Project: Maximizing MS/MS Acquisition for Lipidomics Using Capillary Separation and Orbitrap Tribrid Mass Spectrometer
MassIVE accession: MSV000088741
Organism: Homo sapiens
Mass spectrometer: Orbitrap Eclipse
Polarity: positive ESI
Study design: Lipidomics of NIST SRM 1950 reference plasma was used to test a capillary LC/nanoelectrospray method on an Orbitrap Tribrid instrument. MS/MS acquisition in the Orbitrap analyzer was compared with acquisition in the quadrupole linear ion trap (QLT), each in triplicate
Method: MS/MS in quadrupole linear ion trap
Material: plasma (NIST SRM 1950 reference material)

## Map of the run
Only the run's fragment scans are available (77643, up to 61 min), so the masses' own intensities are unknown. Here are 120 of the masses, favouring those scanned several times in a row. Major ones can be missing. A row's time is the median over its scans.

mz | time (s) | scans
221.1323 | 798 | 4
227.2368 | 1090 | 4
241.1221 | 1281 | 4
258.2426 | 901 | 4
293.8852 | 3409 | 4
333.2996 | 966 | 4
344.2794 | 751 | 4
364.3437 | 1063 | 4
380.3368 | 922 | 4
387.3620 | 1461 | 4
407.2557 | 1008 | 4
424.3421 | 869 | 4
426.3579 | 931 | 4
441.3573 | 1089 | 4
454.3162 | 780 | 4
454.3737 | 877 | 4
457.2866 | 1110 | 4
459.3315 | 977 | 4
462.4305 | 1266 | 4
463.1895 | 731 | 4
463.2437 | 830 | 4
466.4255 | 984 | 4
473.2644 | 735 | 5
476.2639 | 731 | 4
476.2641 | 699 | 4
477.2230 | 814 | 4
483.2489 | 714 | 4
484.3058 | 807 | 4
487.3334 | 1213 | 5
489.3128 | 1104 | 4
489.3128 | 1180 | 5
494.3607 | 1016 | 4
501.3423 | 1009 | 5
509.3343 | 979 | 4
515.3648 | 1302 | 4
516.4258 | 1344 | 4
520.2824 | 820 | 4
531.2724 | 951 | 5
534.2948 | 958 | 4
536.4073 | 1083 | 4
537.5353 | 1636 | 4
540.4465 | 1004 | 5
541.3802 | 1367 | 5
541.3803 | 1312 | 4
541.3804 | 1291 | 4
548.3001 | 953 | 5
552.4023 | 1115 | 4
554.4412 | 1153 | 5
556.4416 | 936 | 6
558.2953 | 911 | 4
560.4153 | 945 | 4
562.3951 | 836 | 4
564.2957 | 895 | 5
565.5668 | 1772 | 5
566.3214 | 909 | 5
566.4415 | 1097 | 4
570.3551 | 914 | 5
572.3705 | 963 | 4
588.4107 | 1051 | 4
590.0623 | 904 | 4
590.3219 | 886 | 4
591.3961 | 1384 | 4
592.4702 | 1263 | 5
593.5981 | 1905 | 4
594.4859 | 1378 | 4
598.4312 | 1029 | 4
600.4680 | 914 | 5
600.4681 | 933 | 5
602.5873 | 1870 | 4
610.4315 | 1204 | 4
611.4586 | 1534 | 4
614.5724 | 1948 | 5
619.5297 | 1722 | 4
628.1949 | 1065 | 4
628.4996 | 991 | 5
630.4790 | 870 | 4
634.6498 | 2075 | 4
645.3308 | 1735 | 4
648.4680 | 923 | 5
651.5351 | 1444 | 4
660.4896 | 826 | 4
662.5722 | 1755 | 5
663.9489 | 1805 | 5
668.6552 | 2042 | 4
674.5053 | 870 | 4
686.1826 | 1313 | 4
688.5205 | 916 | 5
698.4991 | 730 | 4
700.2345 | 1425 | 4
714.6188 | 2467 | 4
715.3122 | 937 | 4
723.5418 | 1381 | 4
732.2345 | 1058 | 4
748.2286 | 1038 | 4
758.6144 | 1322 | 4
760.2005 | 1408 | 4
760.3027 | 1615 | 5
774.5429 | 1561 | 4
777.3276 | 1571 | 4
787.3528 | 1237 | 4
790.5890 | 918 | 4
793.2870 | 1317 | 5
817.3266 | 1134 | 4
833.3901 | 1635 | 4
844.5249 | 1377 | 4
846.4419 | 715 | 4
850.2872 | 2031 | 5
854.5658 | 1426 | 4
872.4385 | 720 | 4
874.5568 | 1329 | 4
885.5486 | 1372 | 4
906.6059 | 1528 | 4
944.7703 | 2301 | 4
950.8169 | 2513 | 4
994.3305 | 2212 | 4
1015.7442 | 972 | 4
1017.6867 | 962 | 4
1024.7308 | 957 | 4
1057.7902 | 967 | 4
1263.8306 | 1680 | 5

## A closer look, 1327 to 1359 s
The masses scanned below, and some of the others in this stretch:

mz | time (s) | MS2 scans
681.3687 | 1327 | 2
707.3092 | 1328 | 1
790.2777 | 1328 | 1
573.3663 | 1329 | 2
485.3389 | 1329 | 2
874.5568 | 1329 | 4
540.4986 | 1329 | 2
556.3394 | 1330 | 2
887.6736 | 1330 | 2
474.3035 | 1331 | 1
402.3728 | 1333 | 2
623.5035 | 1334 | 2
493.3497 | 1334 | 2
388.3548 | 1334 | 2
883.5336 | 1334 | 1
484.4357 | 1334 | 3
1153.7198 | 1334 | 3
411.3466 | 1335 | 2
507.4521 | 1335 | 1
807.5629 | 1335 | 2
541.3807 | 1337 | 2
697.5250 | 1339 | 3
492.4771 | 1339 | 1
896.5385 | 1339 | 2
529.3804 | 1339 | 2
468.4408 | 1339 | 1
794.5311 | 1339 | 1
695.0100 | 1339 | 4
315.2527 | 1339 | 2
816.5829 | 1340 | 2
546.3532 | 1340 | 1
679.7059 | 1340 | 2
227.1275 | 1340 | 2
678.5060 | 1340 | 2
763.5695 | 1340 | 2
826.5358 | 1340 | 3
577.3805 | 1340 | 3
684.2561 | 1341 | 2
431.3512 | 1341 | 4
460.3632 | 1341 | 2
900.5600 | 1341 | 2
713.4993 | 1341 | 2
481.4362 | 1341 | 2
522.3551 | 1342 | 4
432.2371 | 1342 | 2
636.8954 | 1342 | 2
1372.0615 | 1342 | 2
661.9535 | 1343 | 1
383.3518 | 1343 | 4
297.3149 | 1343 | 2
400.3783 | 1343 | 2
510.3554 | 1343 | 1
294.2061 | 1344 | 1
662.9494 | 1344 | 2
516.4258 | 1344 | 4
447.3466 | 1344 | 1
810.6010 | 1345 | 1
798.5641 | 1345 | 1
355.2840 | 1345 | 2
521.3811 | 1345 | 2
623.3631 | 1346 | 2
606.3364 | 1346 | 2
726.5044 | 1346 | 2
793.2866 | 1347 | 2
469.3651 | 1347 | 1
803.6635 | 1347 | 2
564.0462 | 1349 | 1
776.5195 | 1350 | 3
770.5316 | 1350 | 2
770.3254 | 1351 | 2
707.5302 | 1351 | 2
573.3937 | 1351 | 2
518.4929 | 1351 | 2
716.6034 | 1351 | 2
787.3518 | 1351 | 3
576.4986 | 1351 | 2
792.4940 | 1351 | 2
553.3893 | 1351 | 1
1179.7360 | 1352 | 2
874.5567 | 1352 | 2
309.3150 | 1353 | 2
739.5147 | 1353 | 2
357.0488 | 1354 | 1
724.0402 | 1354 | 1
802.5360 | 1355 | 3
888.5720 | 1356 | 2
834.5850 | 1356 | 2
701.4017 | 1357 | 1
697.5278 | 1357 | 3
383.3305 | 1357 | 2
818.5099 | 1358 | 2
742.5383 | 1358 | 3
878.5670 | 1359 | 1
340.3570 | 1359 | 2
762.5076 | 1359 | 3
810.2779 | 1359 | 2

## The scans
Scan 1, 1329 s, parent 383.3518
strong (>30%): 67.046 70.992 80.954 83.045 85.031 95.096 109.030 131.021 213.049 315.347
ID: Composition C24H47O3+; not identified further. A better scan would help confirm this.

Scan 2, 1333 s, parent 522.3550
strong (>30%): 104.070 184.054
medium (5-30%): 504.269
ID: Tentative composition C26H53NO7P+. A better scan would help confirm this. Much of the strong signal is not assigned to this ion.

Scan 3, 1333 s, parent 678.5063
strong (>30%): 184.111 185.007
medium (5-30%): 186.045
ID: Ion C36H73NO8P+, likely [M+H]+ of C36H72NO8P; structure open. Likely class: Glycerophospholipids.

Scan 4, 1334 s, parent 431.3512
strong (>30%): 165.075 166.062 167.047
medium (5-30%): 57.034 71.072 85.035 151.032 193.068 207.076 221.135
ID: Tentative composition C28H47O3+. A better scan would help confirm this. Much of the strong signal is not assigned to this ion.

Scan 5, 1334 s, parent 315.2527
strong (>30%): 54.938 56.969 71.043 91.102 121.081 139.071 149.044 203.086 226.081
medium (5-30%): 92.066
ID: Composition C18H35O4+; not identified further. A better scan would help confirm this. Much of the strong signal is not assigned to this ion.

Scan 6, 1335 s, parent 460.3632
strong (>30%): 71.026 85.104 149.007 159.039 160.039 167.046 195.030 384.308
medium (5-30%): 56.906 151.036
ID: Tentative composition C25H50NO6+. Much of the strong signal is not assigned to this ion.

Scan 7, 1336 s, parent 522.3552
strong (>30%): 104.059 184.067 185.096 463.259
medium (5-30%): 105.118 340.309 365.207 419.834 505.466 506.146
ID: Assigned product ions: 365.207 C17H34O6P+, 185.096 C13H13O+. Tentative composition C26H53NO7P+. Much of the strong signal is not assigned to this ion.

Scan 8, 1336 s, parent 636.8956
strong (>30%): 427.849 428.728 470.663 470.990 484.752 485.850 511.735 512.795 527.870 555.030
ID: Likely inorganic or metal-containing ion.

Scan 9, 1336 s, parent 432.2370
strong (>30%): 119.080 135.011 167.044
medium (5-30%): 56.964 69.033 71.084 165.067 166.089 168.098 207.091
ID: No formula scored well. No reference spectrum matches.

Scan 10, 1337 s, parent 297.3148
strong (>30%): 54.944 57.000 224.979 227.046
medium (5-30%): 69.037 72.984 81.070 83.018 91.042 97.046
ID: No formula scored well. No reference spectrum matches.

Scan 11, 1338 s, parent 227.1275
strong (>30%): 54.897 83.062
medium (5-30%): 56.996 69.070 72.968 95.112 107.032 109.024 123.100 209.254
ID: Tentative composition C12H19O4+. A better scan would help confirm this. Much of the strong signal is not assigned to this ion.

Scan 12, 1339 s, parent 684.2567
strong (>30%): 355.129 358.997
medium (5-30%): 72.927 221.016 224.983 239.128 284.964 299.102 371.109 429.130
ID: Likely siloxane background ion. A better scan would help confirm this.

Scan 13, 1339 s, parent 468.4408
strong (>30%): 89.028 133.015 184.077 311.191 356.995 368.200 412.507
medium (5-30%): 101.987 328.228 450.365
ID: No formula scored well. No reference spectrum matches.

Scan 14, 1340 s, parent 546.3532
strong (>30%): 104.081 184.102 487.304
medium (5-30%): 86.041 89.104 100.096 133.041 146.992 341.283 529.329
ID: Composition C26H54NNaO7P+; not identified further. This ion alone may not settle the call.

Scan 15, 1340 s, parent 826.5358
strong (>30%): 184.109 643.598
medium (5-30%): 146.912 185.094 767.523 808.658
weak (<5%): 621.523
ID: Probably PC 38:7, C46H78NO8P, as [M+Na]+. A better scan would help confirm this.

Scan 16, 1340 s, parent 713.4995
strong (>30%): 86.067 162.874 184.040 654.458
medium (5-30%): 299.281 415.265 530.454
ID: A weak lead: SM 32:1;O2, C37H75N2O6P, [M+K]+. A better scan would help confirm this.

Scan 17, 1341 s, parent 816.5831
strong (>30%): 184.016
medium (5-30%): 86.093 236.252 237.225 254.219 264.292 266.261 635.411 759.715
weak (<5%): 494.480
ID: Tentative composition C44H82NO12+. A better scan would help confirm this.

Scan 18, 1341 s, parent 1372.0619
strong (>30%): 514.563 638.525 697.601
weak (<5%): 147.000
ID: Tentative composition C74H150N4NaO12P2+. This ion alone may not settle the call. Much of the strong signal is not assigned to this ion.

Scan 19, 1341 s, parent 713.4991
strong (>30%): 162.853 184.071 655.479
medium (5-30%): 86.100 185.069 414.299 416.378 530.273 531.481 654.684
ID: Tentative composition C37H75KN2O6P+. A better scan would help confirm this. Much of the strong signal is not assigned to this ion.

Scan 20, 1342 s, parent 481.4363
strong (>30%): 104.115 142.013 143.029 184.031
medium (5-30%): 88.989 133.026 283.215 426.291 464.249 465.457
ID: No formula scored well. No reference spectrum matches.

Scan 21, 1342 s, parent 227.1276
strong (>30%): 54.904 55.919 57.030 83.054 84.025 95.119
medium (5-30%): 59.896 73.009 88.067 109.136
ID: Composition C12H19O4+; not identified further. A better scan would help confirm this. Much of the strong signal is not assigned to this ion.

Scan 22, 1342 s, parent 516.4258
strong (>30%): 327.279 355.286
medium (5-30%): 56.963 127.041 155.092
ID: Composition C29H58NO6+; not identified further. A better scan would help confirm this.

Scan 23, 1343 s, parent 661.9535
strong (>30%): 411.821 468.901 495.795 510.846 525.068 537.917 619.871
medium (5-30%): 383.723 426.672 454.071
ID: Likely inorganic or metal-containing ion.

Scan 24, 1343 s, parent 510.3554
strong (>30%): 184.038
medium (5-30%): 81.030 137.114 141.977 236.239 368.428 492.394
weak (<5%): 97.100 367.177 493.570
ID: Tentative composition C25H53NO7P+.

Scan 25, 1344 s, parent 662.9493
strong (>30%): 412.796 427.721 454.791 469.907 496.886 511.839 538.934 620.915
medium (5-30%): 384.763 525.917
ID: Likely inorganic or metal-containing ion.

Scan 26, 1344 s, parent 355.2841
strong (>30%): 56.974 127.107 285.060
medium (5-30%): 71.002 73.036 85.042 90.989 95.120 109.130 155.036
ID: Tentative composition C21H39O4+. A better scan would help confirm this. Much of the strong signal is not assigned to this ion.

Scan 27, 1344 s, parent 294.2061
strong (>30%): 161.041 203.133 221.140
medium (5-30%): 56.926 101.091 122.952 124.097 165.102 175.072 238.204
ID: Tentative composition C17H28NO3+. Much of the strong signal is not assigned to this ion.

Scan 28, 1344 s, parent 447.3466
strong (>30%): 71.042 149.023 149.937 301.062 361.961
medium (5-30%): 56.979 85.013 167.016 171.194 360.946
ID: Tentatively Didecyl phthalate, CCCCCCCCCCOC(=O)c1ccccc1C(=O)OCCCCCCCCCC or a related isomer (C28H46O4, [M+H]+). Much of the strong signal is not assigned to this ion.

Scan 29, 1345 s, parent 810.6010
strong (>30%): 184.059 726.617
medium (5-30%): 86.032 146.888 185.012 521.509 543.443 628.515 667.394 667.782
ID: Tentative composition C46H85NO8P+.

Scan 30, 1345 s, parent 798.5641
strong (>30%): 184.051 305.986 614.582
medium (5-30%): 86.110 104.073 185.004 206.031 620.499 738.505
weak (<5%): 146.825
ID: Tentative composition C44H81NO9P+. This ion alone may not settle the call.

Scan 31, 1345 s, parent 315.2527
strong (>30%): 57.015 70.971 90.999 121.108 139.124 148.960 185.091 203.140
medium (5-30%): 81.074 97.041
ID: Tentative composition C18H35O4+. A better scan would help confirm this. Much of the strong signal is not assigned to this ion.

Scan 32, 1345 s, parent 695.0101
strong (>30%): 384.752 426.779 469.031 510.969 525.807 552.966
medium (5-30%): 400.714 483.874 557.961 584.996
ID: Likely inorganic or metal-containing ion.

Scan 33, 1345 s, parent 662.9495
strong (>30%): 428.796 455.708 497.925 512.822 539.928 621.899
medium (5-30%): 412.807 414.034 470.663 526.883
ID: Likely inorganic or metal-containing ion.

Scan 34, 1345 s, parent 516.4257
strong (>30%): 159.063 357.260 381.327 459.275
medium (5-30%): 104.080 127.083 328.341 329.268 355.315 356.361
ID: Composition C29H58NO6+; not identified further. A better scan would help confirm this. Much of the strong signal is not assigned to this ion.

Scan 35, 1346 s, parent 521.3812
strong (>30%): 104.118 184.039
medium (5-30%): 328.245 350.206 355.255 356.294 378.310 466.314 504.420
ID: Composition C29H54NaO6+; not identified further. A better scan would help confirm this. Much of the strong signal is not assigned to this ion.

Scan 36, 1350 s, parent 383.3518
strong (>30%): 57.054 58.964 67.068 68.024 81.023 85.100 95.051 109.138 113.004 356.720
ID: Composition C24H47O3+; not identified further. A better scan would help confirm this. Much of the strong signal is not assigned to this ion.

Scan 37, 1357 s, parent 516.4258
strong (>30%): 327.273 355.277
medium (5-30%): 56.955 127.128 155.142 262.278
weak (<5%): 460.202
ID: Tentative composition C29H58NO6+. Much of the strong signal is not assigned to this ion.

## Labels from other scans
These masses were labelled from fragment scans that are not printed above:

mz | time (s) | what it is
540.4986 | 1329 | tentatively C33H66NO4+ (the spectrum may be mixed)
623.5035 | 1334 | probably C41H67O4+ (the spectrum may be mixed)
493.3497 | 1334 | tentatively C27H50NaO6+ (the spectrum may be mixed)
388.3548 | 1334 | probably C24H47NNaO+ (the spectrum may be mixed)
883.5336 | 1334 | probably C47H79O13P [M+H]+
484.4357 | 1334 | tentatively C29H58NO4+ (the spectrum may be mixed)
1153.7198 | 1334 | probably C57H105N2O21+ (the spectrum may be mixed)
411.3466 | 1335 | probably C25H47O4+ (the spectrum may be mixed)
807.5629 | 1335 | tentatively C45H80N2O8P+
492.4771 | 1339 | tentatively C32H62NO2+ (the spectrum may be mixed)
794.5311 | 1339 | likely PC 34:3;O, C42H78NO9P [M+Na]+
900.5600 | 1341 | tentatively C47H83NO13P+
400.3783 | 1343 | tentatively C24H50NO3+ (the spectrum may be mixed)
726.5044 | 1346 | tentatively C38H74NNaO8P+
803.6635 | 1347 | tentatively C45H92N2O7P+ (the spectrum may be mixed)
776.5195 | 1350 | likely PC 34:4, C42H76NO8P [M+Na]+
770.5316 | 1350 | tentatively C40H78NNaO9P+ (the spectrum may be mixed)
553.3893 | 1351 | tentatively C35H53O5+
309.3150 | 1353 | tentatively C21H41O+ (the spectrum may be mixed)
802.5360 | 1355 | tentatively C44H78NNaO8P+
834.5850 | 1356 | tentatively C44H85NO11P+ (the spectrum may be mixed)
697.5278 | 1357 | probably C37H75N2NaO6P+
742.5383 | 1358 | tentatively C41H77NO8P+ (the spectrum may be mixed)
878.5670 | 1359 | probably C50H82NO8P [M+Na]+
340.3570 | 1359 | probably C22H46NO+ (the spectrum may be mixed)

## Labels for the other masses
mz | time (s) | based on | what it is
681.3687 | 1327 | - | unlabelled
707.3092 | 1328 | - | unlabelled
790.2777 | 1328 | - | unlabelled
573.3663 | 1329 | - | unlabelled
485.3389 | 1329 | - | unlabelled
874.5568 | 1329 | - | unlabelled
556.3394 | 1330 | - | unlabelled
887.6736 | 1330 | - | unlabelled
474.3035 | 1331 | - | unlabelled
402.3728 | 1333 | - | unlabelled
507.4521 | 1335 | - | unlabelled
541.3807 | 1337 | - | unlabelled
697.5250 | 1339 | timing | probably [M+Na]+ of the molecule that gives 713.4993 (tentatively SM 32:1;O2)
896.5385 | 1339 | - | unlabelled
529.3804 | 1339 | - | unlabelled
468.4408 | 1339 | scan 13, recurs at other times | unlabelled (perhaps background, or a peak's tail)
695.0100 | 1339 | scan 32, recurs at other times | probably an inorganic or metal-containing ion (perhaps background, or a peak's tail)
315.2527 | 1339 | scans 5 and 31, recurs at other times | probably C18H35O4+ (the spectrum may be mixed) (perhaps background, or a peak's tail)
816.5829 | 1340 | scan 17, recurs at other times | tentatively C44H82NO12+ (perhaps background, or a peak's tail)
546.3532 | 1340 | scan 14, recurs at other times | probably C26H54NNaO7P+ (perhaps background, or a peak's tail)
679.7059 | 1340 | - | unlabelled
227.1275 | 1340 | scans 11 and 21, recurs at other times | tentatively C12H19O4+ (the spectrum may be mixed) (perhaps background, or a peak's tail)
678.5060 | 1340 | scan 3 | probably C36H72NO8P [M+H]+
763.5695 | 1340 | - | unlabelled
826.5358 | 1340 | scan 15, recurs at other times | likely PC 38:7, C46H78NO8P [M+Na]+ (perhaps background, or a peak's tail)
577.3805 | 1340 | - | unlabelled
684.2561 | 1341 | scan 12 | probably a siloxane background ion
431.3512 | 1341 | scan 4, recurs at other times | tentatively C28H47O3+ (the spectrum may be mixed) (perhaps background, or a peak's tail)
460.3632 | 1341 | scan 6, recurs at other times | tentatively C25H50NO6+ (the spectrum may be mixed) (perhaps background, or a peak's tail)
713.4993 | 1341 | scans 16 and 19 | tentatively SM 32:1;O2, C37H75N2O6P [M+K]+
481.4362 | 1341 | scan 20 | unlabelled
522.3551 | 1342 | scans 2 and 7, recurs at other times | tentatively C26H53NO7P+ (the spectrum may be mixed) (perhaps background, or a peak's tail)
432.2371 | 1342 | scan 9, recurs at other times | unlabelled (perhaps background, or a peak's tail)
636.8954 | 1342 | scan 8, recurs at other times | probably an inorganic or metal-containing ion (perhaps background, or a peak's tail)
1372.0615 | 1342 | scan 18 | tentatively C74H150N4NaO12P2+ (the spectrum may be mixed)
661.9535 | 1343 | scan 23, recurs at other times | probably an inorganic or metal-containing ion (perhaps background, or a peak's tail)
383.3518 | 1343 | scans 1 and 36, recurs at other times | probably C24H47O3+ (perhaps background, or a peak's tail)
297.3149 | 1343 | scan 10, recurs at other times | unlabelled (perhaps background, or a peak's tail)
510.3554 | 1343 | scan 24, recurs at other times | tentatively C25H53NO7P+ (perhaps background, or a peak's tail)
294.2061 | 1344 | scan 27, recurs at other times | tentatively C17H28NO3+ (the spectrum may be mixed) (perhaps background, or a peak's tail)
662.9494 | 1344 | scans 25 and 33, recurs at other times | probably an inorganic or metal-containing ion (perhaps background, or a peak's tail)
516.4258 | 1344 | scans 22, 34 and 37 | probably C29H58NO6+
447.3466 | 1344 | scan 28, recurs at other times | tentatively Didecyl phthalate or an isomer, C28H46O4 [M+H]+ (the spectrum may be mixed), usually a lab contaminant (perhaps background, or a peak's tail)
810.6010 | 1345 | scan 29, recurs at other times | tentatively C46H85NO8P+ (perhaps background, or a peak's tail)
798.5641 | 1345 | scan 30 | tentatively C44H81NO9P+
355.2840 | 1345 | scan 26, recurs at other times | tentatively C21H39O4+ (the spectrum may be mixed) (perhaps background, or a peak's tail)
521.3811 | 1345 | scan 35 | probably C29H54NaO6+ (the spectrum may be mixed)
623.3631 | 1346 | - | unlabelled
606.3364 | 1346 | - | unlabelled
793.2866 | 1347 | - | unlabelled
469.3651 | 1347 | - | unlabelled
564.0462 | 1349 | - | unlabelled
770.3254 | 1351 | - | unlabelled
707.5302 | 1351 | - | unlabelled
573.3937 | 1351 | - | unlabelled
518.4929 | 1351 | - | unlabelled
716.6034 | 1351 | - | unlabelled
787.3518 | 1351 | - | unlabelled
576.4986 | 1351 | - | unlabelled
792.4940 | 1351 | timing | probably [M+K]+ of the molecule that gives 776.5195 (likely PC 34:4)
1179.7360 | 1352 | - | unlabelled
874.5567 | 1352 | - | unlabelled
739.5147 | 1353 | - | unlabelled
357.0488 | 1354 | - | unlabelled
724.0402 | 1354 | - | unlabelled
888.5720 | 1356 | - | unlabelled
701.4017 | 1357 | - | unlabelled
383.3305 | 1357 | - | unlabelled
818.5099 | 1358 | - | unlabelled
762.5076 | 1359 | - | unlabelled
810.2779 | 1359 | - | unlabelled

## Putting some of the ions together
- At 1341 s, 2 masses probably come from one molecule, tentatively SM 32:1;O2 (C37H75N2O6P): 713.4993 [M+K]+ and 697.5250 [M+Na]+.
- At 1350 s, 2 masses probably come from one molecule, likely PC 34:4 (C42H76NO8P): 776.5195 [M+Na]+ and 792.4940 [M+K]+.